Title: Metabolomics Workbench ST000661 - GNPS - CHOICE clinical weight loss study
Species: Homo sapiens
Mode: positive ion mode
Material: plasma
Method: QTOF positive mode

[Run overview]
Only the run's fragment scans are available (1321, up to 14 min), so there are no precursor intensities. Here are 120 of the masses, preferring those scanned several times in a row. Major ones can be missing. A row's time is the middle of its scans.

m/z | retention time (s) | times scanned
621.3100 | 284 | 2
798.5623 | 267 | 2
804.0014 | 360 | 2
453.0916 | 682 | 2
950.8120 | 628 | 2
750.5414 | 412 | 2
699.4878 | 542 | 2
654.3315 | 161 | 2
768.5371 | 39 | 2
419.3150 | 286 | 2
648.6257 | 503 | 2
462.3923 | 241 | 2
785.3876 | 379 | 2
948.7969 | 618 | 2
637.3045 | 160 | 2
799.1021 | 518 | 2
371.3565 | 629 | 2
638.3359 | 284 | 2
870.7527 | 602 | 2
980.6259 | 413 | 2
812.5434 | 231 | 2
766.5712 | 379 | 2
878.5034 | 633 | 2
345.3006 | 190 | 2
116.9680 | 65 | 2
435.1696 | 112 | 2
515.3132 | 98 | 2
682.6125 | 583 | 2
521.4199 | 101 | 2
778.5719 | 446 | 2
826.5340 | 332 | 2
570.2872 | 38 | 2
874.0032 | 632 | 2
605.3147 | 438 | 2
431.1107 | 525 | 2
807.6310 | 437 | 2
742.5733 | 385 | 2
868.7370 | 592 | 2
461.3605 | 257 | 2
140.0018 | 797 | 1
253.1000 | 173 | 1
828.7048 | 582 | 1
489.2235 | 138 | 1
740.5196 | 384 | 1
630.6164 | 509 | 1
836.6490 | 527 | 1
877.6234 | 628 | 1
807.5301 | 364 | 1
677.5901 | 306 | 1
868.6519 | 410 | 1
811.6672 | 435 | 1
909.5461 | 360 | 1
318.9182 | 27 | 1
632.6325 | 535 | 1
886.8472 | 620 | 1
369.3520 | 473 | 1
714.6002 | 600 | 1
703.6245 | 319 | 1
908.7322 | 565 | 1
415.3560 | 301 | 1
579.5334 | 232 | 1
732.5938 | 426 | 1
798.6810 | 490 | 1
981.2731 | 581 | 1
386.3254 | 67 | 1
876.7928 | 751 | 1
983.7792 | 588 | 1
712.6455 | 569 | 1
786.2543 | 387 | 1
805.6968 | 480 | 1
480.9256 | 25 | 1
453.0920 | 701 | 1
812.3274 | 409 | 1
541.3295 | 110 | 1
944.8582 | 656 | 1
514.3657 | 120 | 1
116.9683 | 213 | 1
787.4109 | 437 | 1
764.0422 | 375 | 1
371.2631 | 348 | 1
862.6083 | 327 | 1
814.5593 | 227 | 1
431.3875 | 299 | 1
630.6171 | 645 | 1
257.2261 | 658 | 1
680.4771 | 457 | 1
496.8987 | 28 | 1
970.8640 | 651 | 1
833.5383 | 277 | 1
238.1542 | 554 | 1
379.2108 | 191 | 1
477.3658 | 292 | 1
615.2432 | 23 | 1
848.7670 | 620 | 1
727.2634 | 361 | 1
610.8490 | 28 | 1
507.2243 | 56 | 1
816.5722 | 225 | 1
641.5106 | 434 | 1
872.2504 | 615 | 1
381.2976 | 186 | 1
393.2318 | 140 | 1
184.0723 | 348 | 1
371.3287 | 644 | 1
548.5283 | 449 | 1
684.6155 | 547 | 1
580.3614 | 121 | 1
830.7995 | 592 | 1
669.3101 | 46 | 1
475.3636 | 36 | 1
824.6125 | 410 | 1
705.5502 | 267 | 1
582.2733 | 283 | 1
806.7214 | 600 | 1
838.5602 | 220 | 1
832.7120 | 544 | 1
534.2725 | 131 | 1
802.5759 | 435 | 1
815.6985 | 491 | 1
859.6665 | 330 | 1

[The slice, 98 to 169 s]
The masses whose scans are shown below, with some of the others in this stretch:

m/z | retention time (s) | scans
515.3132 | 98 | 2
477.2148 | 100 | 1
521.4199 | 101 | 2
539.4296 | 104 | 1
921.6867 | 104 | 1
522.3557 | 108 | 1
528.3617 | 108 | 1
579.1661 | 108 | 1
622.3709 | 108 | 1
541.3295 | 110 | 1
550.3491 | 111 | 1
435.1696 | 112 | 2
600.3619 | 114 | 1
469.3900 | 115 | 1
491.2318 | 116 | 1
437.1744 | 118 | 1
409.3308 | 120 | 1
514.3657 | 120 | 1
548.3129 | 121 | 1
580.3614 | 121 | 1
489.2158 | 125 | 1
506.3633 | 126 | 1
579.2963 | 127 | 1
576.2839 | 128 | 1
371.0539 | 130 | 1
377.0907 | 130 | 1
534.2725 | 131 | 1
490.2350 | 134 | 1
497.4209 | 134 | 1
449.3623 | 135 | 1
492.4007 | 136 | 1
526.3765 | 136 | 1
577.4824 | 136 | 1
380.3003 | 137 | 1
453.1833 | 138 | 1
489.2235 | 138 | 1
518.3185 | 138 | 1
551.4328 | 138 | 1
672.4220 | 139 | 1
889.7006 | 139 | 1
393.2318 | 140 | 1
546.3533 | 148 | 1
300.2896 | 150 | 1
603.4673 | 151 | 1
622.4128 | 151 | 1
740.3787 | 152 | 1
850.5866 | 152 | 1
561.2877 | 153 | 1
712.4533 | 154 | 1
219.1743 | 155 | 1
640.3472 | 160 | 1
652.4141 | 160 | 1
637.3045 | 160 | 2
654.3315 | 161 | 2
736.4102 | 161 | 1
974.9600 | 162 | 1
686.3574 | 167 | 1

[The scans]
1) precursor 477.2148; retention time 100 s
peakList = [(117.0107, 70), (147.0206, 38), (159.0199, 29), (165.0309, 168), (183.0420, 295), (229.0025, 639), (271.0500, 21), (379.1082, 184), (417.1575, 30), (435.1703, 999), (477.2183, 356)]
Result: Ion formula probably C22H39O7P2+. Estimated probability 0.74. Class: Benzene and substituted derivatives.

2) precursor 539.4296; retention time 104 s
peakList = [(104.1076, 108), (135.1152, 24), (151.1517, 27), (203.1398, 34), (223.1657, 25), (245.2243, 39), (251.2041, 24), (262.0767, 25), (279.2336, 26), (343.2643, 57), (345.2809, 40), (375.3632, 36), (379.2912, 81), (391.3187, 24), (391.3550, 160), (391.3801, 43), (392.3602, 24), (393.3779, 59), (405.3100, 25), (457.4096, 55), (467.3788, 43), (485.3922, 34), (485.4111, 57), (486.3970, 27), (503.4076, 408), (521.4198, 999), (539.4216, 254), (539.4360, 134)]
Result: Ion formula probably C32H59O6+. A better scan would help confirm this. Estimated probability 0.73.
Ranked candidates for C32H58O6 [M+H]+: 13,20-dioxodotriacontanedioic acid, O=C(O)CCCCCCCCCCCC(=O)CCCCCCC(=O)CCCCCCCCCCCC(=O)O 0.10 | none of these 0.90

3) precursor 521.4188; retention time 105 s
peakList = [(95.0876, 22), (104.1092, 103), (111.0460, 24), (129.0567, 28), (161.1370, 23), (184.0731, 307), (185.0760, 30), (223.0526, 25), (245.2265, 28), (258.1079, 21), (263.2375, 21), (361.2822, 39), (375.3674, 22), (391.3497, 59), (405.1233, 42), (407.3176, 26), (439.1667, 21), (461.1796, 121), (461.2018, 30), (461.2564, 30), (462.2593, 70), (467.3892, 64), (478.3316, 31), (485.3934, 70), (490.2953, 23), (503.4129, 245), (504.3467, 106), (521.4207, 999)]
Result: Neutral losses: H2O to 503.4129, 3 H2O to 467.3892.

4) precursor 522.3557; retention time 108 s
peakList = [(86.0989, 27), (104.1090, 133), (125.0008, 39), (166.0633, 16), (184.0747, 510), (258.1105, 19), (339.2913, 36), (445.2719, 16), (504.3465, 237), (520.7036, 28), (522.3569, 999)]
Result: The ion is C26H53NO7P+. Estimated probability 1.00. Class: Glycerophospholipids.

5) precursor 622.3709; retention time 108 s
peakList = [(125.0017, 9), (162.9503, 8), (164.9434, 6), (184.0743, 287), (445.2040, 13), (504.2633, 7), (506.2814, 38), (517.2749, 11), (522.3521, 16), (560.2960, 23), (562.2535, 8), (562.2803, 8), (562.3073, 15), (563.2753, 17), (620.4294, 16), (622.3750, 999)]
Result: A weak lead: PC 22:2;O2, C30H56NO10P, [M+H]+. Estimated probability 0.68.

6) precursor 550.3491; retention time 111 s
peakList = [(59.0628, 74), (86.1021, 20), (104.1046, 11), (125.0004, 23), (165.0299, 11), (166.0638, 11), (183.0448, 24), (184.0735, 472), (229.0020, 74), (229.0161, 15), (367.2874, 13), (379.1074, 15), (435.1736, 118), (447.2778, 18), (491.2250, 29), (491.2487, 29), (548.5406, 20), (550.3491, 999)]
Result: Tentative formulas, best first: C27H53NO8P+ 0.21.

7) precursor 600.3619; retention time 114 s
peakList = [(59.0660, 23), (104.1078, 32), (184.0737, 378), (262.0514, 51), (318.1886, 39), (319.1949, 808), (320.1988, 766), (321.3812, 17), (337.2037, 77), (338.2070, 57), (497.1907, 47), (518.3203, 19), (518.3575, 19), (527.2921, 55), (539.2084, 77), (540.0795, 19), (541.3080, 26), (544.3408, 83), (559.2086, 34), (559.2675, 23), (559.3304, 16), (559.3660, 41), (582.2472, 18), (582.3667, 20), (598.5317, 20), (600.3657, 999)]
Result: Ion formula probably C31H55NO8P+. A better scan would help confirm this. Estimated probability 0.70.

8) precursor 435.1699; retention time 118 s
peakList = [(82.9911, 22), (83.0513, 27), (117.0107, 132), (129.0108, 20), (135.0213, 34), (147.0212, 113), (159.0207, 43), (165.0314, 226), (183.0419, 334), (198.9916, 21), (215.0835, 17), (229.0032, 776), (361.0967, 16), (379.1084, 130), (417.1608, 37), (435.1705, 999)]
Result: C19H33O7P2+; most likely C19H32O7P2 as [M+H]+. No structure assigned. Estimated probability 0.95. Class: Benzene and substituted derivatives.
Ranked candidates for C19H32O7P2 [M+H]+: CC(C)(C)c1ccc(OP2OCC(CO)(COP(O)O)CO2)c(C(C)(C)C)c1 (in silico) 0.20 | none of these 0.80

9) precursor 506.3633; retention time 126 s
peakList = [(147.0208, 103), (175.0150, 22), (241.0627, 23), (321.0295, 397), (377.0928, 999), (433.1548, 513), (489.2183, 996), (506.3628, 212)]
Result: Ion formula probably C26H53NO6P+. Some main peaks are unassigned, so the spectrum may be mixed.

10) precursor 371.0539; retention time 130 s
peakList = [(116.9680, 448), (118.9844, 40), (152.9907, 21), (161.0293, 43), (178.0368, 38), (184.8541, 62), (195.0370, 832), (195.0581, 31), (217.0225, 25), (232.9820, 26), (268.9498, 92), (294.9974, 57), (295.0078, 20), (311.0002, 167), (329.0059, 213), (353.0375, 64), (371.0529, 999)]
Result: Reads as metal adduct ion. Estimated probability 0.78.

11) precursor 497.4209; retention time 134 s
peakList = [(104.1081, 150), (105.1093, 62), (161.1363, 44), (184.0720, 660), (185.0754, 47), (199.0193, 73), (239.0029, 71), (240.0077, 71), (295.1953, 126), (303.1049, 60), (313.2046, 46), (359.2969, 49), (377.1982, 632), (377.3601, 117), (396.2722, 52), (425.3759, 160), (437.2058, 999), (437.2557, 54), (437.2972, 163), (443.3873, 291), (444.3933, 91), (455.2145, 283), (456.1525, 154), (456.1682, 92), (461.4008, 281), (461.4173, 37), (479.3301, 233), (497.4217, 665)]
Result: Neutral losses: 2 H2O to 461.4008. By mass alone: 104.1081 C5H14NO+.

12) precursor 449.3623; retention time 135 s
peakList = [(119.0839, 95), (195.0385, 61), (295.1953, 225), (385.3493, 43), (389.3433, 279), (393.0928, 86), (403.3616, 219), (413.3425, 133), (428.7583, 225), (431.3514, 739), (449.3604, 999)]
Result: Ion formula probably C28H49O4+. Another ion of the same compound would help confirm this. Estimated probability 0.79.

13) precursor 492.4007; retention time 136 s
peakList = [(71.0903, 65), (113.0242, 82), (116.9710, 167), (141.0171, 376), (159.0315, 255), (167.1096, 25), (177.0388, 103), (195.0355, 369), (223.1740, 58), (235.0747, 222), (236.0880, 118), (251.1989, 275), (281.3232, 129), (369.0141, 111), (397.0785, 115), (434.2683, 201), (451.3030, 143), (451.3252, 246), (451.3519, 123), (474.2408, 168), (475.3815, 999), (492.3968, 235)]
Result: Ion formula probably C30H54NO4+. A better scan would help confirm this.

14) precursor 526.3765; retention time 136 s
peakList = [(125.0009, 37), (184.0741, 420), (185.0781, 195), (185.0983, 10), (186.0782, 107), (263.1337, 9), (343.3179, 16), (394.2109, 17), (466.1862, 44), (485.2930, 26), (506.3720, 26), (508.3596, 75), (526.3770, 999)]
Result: Ion formula probably C26H55NO7P+. What was isolated is the M+2 isotope of that ion.

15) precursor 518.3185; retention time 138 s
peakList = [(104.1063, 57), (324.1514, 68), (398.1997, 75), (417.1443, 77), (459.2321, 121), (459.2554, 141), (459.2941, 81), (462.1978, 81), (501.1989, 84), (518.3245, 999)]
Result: The ion is C24H50NNaO7P+. A better scan would help confirm this.

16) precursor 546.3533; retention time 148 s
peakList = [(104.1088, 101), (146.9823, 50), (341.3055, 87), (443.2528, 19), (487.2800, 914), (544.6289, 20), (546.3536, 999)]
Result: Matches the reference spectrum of LPC 18:0: C26H54NO7P, ion [M+Na]+.

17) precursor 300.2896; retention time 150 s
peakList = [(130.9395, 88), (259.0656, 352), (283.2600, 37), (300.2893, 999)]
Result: Ion formula probably C18H38NO2+.

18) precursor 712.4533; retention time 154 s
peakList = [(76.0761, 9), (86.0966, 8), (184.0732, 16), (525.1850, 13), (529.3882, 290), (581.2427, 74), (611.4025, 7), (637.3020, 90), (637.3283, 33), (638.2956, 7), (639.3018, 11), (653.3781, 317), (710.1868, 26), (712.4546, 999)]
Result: Tentative formulas, best first: C38H67NO9P+ 0.13.

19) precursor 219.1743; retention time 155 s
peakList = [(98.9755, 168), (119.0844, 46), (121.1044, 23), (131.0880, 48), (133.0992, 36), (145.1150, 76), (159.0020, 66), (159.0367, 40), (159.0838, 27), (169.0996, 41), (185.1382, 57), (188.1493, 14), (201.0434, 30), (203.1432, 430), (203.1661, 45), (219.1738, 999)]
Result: Ion formula probably C15H23O+.

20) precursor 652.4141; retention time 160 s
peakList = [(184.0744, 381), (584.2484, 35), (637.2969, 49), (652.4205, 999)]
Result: Probably PC 24:1;O2, C32H63NO10P, as [M]+. Estimated probability 0.74.

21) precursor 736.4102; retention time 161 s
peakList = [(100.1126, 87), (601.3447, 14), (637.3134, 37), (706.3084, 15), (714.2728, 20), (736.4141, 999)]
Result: Tentative formulas, best first: C35H62NO15+ 0.11. By mass alone: 100.1126 C6H14N+.

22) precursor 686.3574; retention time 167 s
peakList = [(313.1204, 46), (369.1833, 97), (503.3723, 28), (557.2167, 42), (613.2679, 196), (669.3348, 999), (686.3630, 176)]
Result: Neutral losses: NH3 to 669.3348.

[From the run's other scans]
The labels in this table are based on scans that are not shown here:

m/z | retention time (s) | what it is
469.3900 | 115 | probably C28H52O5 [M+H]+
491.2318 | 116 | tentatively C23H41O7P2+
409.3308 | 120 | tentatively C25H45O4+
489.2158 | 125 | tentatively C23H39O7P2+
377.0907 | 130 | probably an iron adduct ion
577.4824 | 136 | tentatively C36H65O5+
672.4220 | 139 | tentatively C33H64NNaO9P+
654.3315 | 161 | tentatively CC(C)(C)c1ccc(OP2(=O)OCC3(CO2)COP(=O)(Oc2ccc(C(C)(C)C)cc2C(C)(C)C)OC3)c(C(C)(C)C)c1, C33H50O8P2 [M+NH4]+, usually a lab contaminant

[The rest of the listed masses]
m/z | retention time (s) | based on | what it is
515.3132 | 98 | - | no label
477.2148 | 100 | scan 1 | tentatively C22H39O7P2+
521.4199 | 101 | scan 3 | no label
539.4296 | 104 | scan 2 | tentatively C32H59O6+
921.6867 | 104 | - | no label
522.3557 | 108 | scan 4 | C26H53NO7P+
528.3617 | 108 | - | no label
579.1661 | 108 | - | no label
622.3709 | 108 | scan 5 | tentatively PC 22:2;O2, C30H56NO10P [M+H]+
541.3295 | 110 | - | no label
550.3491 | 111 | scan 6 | no label
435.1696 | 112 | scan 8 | probably C19H32O7P2 [M+H]+
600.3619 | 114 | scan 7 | tentatively C31H55NO8P+
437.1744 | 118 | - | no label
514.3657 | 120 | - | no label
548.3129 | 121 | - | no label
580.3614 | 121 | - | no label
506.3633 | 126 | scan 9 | tentatively C26H53NO6P+ (the spectrum may be mixed)
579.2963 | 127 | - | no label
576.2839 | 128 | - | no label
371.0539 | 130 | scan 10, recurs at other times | probably a metal adduct ion (perhaps background, or a peak's tail)
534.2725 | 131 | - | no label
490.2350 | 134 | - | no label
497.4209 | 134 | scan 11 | no label
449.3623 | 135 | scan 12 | tentatively C28H49O4+
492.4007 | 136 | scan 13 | tentatively C30H54NO4+
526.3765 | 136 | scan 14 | perhaps an isotope peak of C26H55NO7P+
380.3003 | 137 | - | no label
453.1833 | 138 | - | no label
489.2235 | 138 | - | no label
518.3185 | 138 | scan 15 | probably C24H50NNaO7P+
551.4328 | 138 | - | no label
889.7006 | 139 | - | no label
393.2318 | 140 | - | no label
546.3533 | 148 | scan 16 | putatively LPC 18:0, C26H54NO7P [M+Na]+
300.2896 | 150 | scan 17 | tentatively C18H38NO2+
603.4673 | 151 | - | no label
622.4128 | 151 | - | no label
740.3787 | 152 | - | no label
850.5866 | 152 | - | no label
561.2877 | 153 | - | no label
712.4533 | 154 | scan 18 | no label
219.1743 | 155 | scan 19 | tentatively C15H23O+
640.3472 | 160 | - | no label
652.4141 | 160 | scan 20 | likely PC 24:1;O2, C32H63NO10P [M]+
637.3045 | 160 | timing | probably [M+H]+ of the molecule that gives 654.3315 (C33H50O8P2), usually a lab contaminant
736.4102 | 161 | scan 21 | no label
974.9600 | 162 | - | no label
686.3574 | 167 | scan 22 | no label

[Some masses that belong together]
- At 161 s, 2 masses probably come from one molecule, tentatively CC(C)(C)c1ccc(OP2(=O)OCC3(CO2)COP(=O)(Oc2ccc(C(C)(C)C)cc2C(C)(C)C)OC3)c(C(C)(C)C)c1 (C33H50O8P2), usually a lab contaminant: 654.3315 [M+NH4]+ and 637.3045 [M+H]+.